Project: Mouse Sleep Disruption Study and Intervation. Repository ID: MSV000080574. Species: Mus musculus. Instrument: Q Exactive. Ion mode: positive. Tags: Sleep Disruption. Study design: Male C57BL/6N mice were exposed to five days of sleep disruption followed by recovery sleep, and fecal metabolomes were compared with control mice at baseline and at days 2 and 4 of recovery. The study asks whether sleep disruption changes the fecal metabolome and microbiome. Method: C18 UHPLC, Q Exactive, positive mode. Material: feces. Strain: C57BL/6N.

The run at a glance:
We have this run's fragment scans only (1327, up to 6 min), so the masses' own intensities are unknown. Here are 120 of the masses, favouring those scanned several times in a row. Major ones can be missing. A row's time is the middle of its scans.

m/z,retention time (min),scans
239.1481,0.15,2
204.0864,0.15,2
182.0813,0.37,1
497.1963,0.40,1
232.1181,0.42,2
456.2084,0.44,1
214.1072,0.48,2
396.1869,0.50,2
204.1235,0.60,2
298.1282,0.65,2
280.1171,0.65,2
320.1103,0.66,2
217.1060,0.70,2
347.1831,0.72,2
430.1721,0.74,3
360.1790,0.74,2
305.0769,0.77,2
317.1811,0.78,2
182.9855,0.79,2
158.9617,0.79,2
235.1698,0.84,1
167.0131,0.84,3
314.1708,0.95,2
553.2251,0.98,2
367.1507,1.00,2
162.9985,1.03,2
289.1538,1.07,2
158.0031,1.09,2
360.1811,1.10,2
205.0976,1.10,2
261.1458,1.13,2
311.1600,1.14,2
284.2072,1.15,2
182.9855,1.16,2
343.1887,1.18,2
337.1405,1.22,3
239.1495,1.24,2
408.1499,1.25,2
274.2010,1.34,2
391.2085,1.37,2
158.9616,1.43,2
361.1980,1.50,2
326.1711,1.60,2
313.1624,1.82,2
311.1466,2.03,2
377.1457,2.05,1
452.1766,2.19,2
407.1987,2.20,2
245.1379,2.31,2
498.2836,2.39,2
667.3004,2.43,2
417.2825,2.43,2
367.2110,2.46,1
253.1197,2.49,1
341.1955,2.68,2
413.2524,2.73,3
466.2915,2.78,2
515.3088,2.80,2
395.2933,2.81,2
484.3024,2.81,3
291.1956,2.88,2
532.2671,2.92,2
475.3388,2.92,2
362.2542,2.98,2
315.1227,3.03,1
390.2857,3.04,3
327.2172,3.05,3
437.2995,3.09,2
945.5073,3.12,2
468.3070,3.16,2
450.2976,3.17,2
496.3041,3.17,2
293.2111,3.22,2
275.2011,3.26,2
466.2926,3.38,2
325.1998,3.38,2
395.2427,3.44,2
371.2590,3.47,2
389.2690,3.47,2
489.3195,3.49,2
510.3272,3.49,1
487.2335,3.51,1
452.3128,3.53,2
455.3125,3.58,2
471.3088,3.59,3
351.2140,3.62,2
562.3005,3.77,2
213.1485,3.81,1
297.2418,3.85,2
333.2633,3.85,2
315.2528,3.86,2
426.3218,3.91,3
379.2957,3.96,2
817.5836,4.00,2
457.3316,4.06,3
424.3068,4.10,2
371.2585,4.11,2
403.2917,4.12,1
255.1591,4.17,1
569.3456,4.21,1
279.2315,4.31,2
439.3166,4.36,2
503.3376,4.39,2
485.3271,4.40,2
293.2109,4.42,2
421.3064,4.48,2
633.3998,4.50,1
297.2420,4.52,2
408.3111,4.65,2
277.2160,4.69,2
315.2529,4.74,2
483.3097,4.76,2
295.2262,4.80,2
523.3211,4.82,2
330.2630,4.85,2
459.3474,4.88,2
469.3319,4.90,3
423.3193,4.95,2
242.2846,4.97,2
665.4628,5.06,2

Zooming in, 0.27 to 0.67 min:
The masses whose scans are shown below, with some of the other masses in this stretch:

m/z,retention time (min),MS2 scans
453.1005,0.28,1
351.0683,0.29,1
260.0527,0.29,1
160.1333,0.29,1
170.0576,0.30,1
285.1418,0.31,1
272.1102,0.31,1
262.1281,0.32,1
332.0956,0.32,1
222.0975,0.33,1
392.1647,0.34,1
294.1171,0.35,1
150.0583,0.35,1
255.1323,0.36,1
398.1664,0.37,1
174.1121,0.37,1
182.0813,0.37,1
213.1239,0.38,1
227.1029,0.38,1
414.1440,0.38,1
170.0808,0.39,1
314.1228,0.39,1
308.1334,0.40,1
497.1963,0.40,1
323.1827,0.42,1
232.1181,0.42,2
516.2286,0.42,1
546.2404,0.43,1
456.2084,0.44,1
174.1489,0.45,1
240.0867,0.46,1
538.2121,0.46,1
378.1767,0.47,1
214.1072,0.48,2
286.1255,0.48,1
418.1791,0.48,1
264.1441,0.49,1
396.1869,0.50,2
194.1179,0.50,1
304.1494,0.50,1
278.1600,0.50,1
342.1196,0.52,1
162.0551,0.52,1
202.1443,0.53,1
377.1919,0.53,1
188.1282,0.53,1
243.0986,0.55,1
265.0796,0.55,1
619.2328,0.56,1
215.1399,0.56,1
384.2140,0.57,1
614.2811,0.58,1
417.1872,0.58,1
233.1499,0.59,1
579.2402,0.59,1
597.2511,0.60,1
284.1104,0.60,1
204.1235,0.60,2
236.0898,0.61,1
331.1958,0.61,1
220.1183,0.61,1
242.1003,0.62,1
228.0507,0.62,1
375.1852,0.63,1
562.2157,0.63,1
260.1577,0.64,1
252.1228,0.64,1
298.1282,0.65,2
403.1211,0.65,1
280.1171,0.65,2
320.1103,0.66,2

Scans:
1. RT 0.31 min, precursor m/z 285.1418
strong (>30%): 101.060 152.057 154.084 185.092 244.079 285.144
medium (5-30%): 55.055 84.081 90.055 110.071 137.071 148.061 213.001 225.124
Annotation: Best ion formula, uncertain: C11H22N2NaO5+. Another ion of the same compound would help confirm this. (p = 0.76).
Peak assignments:
285.144 precursor
225.124 C11H17N2O3+
185.092 C8H13N2O3+
154.084 C6H13NNaO2+
148.061 C5H10NO4+
137.071 C7H9N2O+
101.060 C5H9O2+
90.055 C3H8NO2+
84.081 C5H10N+
55.055 C4H7+

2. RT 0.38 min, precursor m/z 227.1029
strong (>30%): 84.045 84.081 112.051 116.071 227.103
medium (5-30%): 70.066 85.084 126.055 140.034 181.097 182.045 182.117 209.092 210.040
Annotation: Likely formula C10H14N2O4 ([M+H]+, ion C10H15N2O4+). (p = 0.92).
Peak assignments:
227.103 precursor
209.092 C10H13N2O3+
182.045 C8H8NO4+
181.097 C9H13N2O2+
140.034 C6H6NO3+
126.055 C6H8NO2+
116.071 C5H10NO2+
84.081 C5H10N+
84.045 C4H6NO+
70.066 C4H8N+

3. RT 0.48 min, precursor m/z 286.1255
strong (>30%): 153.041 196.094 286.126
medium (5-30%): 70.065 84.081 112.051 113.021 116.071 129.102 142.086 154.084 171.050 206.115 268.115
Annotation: The ion is C11H21NNaO6+. Another ion of the same compound would help confirm this. (p = 0.90).
Peak assignments:
286.126 precursor
268.115 C11H19NNaO5+
206.115 C10H17NNaO2+
196.094 C8H15NNaO3+
154.084 C6H13NNaO2+
142.086 C7H12NO2+
116.071 C5H10NO2+
113.021 C3H6NaO3+
84.081 C5H10N+
70.065 C4H8N+

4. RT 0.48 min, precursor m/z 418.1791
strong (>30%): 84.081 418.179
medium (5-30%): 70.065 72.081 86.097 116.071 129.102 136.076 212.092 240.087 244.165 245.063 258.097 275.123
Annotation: By mass alone: 116.071 C5H10NO2+, 86.097 C5H12N+, 84.081 C5H10N+, 72.081 C4H10N+, 70.065 C4H8N+. Commonly read as 86.097 (leucine or isoleucine immonium), 84.081 (lysine or pipecolate immonium), 70.065 (proline immonium), though other structures fit.

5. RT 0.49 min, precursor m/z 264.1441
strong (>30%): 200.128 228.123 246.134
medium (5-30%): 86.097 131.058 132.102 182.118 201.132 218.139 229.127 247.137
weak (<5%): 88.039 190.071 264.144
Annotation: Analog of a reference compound (CC(C)CC(NC(C=O)C(O)C(O)C(O)CO)C(=O)O); mass difference -30.0106, -CH2O. (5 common, 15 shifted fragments) That gives C11H21NO6 ([M+H]+). The link is tentative.
Peak assignments:
264.144 precursor
246.134 C11H20NO5+
228.123 C11H18NO4+
218.139 C10H20NO4+
200.128 C10H18NO3+
190.071 C7H12NO5+
182.118 C10H16NO2+
132.102 C6H14NO2+
88.039 C3H6NO2+
86.097 C5H12N+

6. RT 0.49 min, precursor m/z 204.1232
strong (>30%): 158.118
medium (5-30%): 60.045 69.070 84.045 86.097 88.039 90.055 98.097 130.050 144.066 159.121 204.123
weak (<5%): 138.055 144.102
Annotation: The ion is C9H18NO4+. (p = 1.00).
Peak assignments:
204.123 precursor
158.118 C8H16NO2+
144.102 C7H14NO2+
144.066 C6H10NO3+
138.055 C7H8NO2+
130.050 C5H8NO3+
98.097 C6H12N+
90.055 C3H8NO2+
88.039 C3H6NO2+
86.097 C5H12N+
84.045 C4H6NO+
69.070 C5H9+
60.045 C2H6NO+

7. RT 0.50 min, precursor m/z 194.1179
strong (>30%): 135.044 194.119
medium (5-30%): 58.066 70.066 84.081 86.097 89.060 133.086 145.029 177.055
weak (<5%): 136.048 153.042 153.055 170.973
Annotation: The ion is C11H16NO2+. (p = 0.93).
Ranked candidates for C11H16NO2 [M]+:
(4-carboxyphenyl)methyl-trimethylazanium, C[N+](C)(C)Cc1ccc(C(=O)O)cc1 10%
something else 90%
Peak assignments:
194.119 precursor
135.044 C8H7O2+
86.097 C5H12N+
84.081 C5H10N+
70.066 C4H8N+
58.066 C3H8N+

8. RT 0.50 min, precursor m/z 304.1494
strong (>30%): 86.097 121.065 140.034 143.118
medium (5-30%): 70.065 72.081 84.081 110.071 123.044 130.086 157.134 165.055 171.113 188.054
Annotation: Likely formula C12H21N3O6 ([M+H]+, ion C12H22N3O6+). (p = 0.94).
Ranked candidates for C12H21N3O6 [M+H]+:
Gly-Ile-Asp, CCC(C)C(NC(=O)CN)C(=O)NC(CC(=O)O)C(=O)O 10%
Gly-Leu-Asp, CC(C)CC(NC(=O)CN)C(=O)NC(CC(=O)O)C(=O)O 6%
something else 84%
Peak assignments:
188.054 C7H10NO5+
171.113 C8H15N2O2+
165.055 C9H9O3+
157.134 C8H17N2O+
143.118 C7H15N2O+
140.034 C6H6NO3+
130.086 C6H12NO2+
123.044 C7H7O2+
121.065 C8H9O+
110.071 C5H8N3+
86.097 C5H12N+
84.081 C5H10N+
72.081 C4H10N+
70.065 C4H8N+

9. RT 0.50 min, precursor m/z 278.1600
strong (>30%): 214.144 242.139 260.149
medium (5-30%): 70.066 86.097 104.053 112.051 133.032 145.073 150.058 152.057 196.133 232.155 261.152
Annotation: Likely formula C12H23NO6 ([M+H]+, ion C12H24NO6+). (p = 0.94).
Peak assignments:
260.149 C12H22NO5+
242.139 C12H20NO4+
232.155 C11H22NO4+
214.144 C11H20NO3+
196.133 C11H18NO2+
86.097 C5H12N+
70.066 C4H8N+

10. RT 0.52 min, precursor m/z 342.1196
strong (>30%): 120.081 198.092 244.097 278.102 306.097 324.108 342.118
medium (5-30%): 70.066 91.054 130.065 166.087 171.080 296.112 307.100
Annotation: Likely formula C15H19NO8 ([M+H]+, ion C15H20NO8+). (p = 0.95). Class: Carboxylic acids and derivatives.
Ranked candidates for C15H19NO8 [M+H]+:
O=C(O)C(Cc1ccccc1)NCC(=O)C(O)C(O)C(O)C(=O)O 13%
O=C(O)C(Cc1ccccc1)NC(=O)C1OC(O)C(O)C(O)C1O (in silico) 11%
something else 76%
Peak assignments:
342.118 precursor
324.108 C15H18NO7+
306.097 C15H16NO6+
296.112 C14H18NO6+
278.102 C14H16NO5+
244.097 C14H14NO3+
198.092 C13H12NO+
171.080 C12H11O+
166.087 C9H12NO2+
130.065 C9H8N+
120.081 C8H10N+
91.054 C7H7+
70.066 C4H8N+

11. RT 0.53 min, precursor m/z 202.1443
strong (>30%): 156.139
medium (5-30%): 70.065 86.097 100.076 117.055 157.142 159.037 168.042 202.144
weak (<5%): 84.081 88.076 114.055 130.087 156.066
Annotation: Likely formula C10H19NO3 ([M+H]+, ion C10H20NO3+). (p = 0.95).
Ranked candidates for C10H19NO3 [M+H]+:
CC(=O)C(C)NC(CC(C)C)C(=O)O (in silico) 8%
CCC(C)C(NC(C)C(C)=O)C(=O)O (in silico) 7%
something else 85%
Peak assignments:
202.144 precursor
156.139 C9H18NO+
117.055 C5H9O3+
100.076 C5H10NO+
88.076 C4H10NO+
86.097 C5H12N+
70.065 C4H8N+

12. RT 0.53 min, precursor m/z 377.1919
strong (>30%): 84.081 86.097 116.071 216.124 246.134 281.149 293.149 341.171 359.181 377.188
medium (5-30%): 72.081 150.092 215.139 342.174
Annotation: Likely formula C16H28N2O8 ([M+H]+, ion C16H29N2O8+). (p = 0.91).
Peak assignments:
377.188 precursor
359.181 C16H27N2O7+
341.171 C16H25N2O6+
293.149 C15H21N2O4+
281.149 C14H21N2O4+
246.134 C11H20NO5+
216.124 C10H18NO4+
215.139 C10H19N2O3+
150.092 C9H12NO+
116.071 C5H10NO2+
86.097 C5H12N+
84.081 C5H10N+
72.081 C4H10N+

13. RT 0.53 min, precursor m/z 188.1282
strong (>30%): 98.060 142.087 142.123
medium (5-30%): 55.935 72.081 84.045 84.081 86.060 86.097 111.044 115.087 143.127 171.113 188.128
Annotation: Likely formula C9H17NO3 ([M+H]+, ion C9H18NO3+). (p = 0.93).
Peak assignments:
188.128 precursor
142.123 C8H16NO+
142.087 C7H12NO2+
111.044 C6H7O2+
98.060 C5H8NO+
86.097 C5H12N+
86.060 C4H8NO+
84.081 C5H10N+
84.045 C4H6NO+
72.081 C4H10N+

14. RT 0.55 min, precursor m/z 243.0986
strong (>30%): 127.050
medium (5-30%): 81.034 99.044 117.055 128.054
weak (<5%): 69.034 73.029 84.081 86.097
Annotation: Thymidine, C10H14N2O5, [M+H]+, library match (level 2). SMILES Cc1cn(C2CC(O)C(CO)O2)c(=O)[nH]c1=O.
Peak assignments:
127.050 C5H7N2O2+ from *n1cc(C)c(=O)[nH]c1=O
117.055 C5H9O3+ from *C1CC(O)C(CO)O1
99.044 C5H7O2+
81.034 C5H5O+
73.029 C3H5O2+
69.034 C4H5O+

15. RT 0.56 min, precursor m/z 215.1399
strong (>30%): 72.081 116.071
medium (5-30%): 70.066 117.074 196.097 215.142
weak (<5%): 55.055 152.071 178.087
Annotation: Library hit: Valylproline; C10H18N2O3; [M+H]+; C1CCN(C(=O)C(N)C(C)C)C1C(=O)O.
Peak assignments:
116.071 C5H10NO2+ from *N1CCCC1C(=O)O
72.081 C4H10N+ valine immonium
70.066 C4H8N+ pyrrolinium (proline/pyrrolidine immonium)
55.055 C4H7+

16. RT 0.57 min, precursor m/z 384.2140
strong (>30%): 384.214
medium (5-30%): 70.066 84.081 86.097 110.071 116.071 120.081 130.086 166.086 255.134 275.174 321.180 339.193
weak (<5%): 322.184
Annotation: Best ion formula, uncertain: C18H30N3O6+. (p = 0.67).
Peak assignments:
384.214 precursor
339.193 C17H27N2O5+
321.180 C17H25N2O4+
275.174 C16H23N2O2+
255.134 C12H19N2O4+
166.086 C9H12NO2+
130.086 C6H12NO2+
120.081 C8H10N+
116.071 C5H10NO2+
110.071 C5H8N3+
86.097 C5H12N+
84.081 C5H10N+
70.066 C4H8N+

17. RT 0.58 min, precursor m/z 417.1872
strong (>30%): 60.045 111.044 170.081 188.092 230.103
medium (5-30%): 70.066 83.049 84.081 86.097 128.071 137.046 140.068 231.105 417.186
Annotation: By mass alone: 86.097 C5H12N+, 84.081 C5H10N+, 70.066 C4H8N+, 60.045 C2H6NO+. Commonly read as 86.097 (leucine or isoleucine immonium), 84.081 (lysine or pipecolate immonium), though other structures fit.

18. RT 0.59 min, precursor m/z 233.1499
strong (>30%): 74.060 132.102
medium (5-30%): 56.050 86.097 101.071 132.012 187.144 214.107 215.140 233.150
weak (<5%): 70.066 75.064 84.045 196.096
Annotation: Likely formula C10H20N2O4 ([M+H]+, ion C10H21N2O4+). (p = 0.97).
Peak assignments:
233.150 precursor
215.140 C10H19N2O3+
187.144 C9H19N2O2+
132.102 C6H14NO2+
101.071 C4H9N2O+
86.097 C5H12N+
74.060 C3H8NO+
56.050 C3H6N+

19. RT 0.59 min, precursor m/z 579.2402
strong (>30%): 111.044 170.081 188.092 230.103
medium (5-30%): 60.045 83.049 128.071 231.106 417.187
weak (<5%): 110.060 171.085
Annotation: Best ion formula, uncertain: C24H39N2O14+. Another ion of the same compound would help confirm this. (p = 0.62).
Peak assignments:
417.187 C18H29N2O9+
230.103 C10H16NO5+
188.092 C8H14NO4+
170.081 C8H12NO3+
128.071 C6H10NO2+
111.044 C6H7O2+
83.049 C5H7O+
60.045 C2H6NO+

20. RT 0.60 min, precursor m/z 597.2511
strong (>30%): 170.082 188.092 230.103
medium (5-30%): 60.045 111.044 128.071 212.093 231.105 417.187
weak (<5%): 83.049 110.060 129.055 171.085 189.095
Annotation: Mass differences fit C6H12O6 to 417.187. By mass alone: 60.045 C2H6NO+.

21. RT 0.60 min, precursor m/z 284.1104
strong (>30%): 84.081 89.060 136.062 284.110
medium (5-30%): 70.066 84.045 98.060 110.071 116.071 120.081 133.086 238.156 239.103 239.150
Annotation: By mass alone: 120.081 C8H10N+, 116.071 C5H10NO2+, 89.060 C4H9O2+, 84.081 C5H10N+, 84.045 C4H6NO+, 70.066 C4H8N+. Commonly read as 120.081 (phenylalanine immonium), 89.060 (polyethylene glycol unit), 84.081 (lysine or pipecolate immonium), though other structures fit.

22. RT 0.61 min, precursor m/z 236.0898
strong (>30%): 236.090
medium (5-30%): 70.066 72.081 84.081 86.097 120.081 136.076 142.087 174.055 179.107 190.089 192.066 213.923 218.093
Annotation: Likely formula C10H15NO4 ([M+Na]+, ion C10H15NNaO4+). Another ion of the same compound would help confirm this. (p = 0.80).
Peak assignments:
236.090 precursor
142.087 C7H12NO2+
136.076 C8H10NO+
120.081 C8H10N+
86.097 C5H12N+
84.081 C5H10N+
72.081 C4H10N+
70.066 C4H8N+

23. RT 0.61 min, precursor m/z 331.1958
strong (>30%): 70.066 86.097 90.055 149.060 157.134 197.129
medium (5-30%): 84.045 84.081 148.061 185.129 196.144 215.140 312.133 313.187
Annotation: Likely formula C14H26N4O5 ([M+H]+, ion C14H27N4O5+). (p = 0.95).
Ranked candidates for C14H26N4O5 [M+H]+:
Gln-Leu-Ala, CC(C)CC(NC(=O)C(N)CCC(N)=O)C(=O)NC(C)C(=O)O 11%
Gln-Ile-Ala, CCC(C)C(NC(=O)C(N)CCC(N)=O)C(=O)NC(C)C(=O)O 5%
something else 84%
Peak assignments:
313.187 C14H25N4O4+
215.140 C10H19N2O3+
197.129 C10H17N2O2+
196.144 C10H18N3O+
185.129 C9H17N2O2+
157.134 C8H17N2O+
149.060 C9H9O2+
148.061 C5H10NO4+
90.055 C3H8NO2+
86.097 C5H12N+
84.081 C5H10N+
84.045 C4H6NO+
70.066 C4H8N+

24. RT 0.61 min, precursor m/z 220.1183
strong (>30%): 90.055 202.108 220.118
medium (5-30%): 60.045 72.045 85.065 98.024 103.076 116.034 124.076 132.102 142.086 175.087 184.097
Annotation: Level 2: pantothenic acid | C9H17NO5 | [M+H]+ | CC(C)(CO)C(O)C(=O)NCCC(=O)O.
Peak assignments:
220.118 precursor
202.108 C9H16NO4+
184.097 C9H14NO3+
142.086 C7H12NO2+
124.076 C7H10NO+
116.034 C4H6NO3+ from *C(=O)NCCC(=O)O
103.076 C5H11O2+ from *C(O)C(C)(C)CO
98.024 C4H4NO2+
90.055 C3H8NO2+
85.065 C5H9O+
72.045 C3H6NO+

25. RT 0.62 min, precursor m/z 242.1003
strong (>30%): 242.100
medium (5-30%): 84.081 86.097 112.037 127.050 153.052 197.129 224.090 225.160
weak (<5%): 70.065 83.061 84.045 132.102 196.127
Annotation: Elutes with scan 24, and together they fit one molecule, C9H17NO5, as [M+H]+ there and [M+Na]+ here. So this ion is probably C9H17NNaO5+.
Peak assignments:
242.100 precursor
224.090 C9H15NNaO4+
153.052 C6H10NaO3+
132.102 C6H14NO2+
112.037 C3H7NNaO2+
86.097 C5H12N+
84.081 C5H10N+
84.045 C4H6NO+
70.065 C4H8N+

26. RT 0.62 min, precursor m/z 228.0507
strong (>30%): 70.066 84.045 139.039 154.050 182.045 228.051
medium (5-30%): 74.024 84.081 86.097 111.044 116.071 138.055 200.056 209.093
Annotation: Best ion formula, uncertain: C9H10NO6+. (p = 0.76).
Peak assignments:
228.051 precursor
200.056 C8H10NO5+
182.045 C8H8NO4+
154.050 C7H8NO3+
139.039 C7H7O3+
138.055 C7H8NO2+
111.044 C6H7O2+
84.045 C4H6NO+
74.024 C2H4NO2+

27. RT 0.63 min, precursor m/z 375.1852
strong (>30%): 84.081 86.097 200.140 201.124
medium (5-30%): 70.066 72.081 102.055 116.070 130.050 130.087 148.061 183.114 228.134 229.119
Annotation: Tentatively Leu-Asp-Gln, CC(C)CC(N)C(=O)NC(CC(=O)O)C(=O)NC(CCC(N)=O)C(=O)O or a related isomer (C15H26N4O7, [M+H]+). (p = 0.52).
Peak assignments:
229.119 C10H17N2O4+
228.134 C10H18N3O3+
201.124 C9H17N2O3+
200.140 C9H18N3O2+
183.114 C9H15N2O2+
148.061 C5H10NO4+
130.087 C6H12NO2+
130.050 C5H8NO3+
116.070 C5H10NO2+
102.055 C4H8NO2+
86.097 C5H12N+
84.081 C5H10N+
72.081 C4H10N+
70.066 C4H8N+

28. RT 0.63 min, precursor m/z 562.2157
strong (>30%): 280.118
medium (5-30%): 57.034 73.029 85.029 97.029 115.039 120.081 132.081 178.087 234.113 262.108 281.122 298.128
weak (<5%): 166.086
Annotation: Best ion formula, uncertain: C24H36NO14+. (p = 0.74).
Peak assignments:
298.128 C14H20NO6+
280.118 C14H18NO5+
262.108 C14H16NO4+
234.113 C13H16NO3+
178.087 C10H12NO2+
166.086 C9H12NO2+
132.081 C9H10N+
120.081 C8H10N+
115.039 C5H7O3+
97.029 C5H5O2+
85.029 C4H5O2+
73.029 C3H5O2+
57.034 C3H5O+

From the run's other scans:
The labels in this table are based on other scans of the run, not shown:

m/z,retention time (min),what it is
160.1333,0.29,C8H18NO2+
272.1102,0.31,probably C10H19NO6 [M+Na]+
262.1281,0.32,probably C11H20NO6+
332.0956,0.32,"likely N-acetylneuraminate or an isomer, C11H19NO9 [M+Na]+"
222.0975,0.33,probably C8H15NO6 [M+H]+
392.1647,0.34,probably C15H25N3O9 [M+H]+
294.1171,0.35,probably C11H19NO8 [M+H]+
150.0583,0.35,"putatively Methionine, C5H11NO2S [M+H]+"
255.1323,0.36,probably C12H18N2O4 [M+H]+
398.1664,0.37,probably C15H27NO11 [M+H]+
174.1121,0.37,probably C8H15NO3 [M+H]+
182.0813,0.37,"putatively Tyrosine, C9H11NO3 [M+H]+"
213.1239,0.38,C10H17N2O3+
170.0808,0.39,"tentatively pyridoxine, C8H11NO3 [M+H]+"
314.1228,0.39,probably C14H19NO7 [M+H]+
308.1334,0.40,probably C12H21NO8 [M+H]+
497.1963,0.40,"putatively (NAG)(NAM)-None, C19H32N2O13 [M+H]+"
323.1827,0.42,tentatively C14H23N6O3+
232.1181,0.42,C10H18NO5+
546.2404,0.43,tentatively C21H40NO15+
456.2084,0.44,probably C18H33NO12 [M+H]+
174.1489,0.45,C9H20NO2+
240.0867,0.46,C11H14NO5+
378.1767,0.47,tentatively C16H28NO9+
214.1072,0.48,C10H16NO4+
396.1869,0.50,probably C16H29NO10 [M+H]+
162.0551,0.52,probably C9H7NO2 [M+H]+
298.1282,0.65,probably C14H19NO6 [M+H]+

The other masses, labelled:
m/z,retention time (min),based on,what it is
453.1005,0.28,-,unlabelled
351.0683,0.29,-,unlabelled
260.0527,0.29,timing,probably [M+K]+ of the molecule that gives 222.0975 (C8H15NO6)
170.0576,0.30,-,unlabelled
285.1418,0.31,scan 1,tentatively C11H22N2NaO5+
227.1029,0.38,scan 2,probably C10H14N2O4 [M+H]+
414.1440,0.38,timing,probably [M+Na]+ of the molecule that gives 392.1647 (C15H25N3O9)
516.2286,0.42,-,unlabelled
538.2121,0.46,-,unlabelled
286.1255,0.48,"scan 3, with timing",probably [M+Na]+ of the molecule that gives 264.1441 (C11H21NO6)
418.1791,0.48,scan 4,unlabelled
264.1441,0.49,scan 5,probably C11H21NO6 [M+H]+
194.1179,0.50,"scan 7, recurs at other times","C11H16NO2+ (perhaps background, or a peak's tail)"
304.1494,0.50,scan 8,probably C12H21N3O6 [M+H]+
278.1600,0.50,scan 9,probably C12H23NO6 [M+H]+
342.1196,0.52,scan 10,probably C15H19NO8 [M+H]+
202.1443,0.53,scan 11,probably C10H19NO3 [M+H]+
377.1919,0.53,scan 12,probably C16H28N2O8 [M+H]+
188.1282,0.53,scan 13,probably C9H17NO3 [M+H]+
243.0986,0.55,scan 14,"putatively Thymidine, C10H14N2O5 [M+H]+"
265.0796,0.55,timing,probably [M+Na]+ of the molecule that gives 243.0986 (putatively Thymidine)
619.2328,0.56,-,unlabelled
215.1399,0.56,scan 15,"putatively Valylproline, C10H18N2O3 [M+H]+"
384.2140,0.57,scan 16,tentatively C18H30N3O6+
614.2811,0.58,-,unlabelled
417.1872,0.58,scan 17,unlabelled
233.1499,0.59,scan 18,probably C10H20N2O4 [M+H]+
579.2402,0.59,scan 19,tentatively C24H39N2O14+
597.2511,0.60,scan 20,unlabelled
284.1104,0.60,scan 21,unlabelled
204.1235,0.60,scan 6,C9H18NO4+
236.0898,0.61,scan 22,probably C10H15NO4 [M+Na]+
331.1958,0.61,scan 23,probably C14H26N4O5 [M+H]+
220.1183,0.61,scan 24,"putatively pantothenic acid, C9H17NO5 [M+H]+"
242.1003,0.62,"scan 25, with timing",probably [M+Na]+ of the molecule that gives 220.1183 (putatively pantothenic acid)
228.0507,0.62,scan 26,tentatively C9H10NO6+
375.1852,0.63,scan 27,"tentatively Leu-Asp-Gln or an isomer, C15H26N4O7 [M+H]+"
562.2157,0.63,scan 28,tentatively C24H36NO14+
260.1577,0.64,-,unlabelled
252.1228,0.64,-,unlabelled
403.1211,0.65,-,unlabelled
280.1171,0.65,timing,probably [M+H-H2O]+ of the molecule that gives 298.1282 (C14H19NO6)
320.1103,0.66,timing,probably [M+Na]+ of the molecule that gives 298.1282 (C14H19NO6)

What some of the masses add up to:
- At 0.33 min, 2 masses probably come from one molecule, C8H15NO6: 222.0975 [M+H]+ and 260.0527 [M+K]+.
- At 0.34 min, 2 masses probably come from one molecule, C15H25N3O9: 392.1647 [M+H]+ and 414.1440 [M+Na]+.
- At 0.49 min, 2 masses probably come from one molecule, C11H21NO6: 264.1441 [M+H]+ and 286.1255 [M+Na]+.
- At 0.55 min, 2 masses probably come from one molecule, putatively Thymidine (C10H14N2O5): 243.0986 [M+H]+ and 265.0796 [M+Na]+.
- At 0.61 min, 2 masses probably come from one molecule, putatively pantothenic acid (C9H17NO5): 220.1183 [M+H]+ and 242.1003 [M+Na]+.
- At 0.65 min, 3 masses probably come from one molecule, C14H19NO6: 298.1282 [M+H]+, 320.1103 [M+Na]+ and 280.1171 [M+H-H2O]+.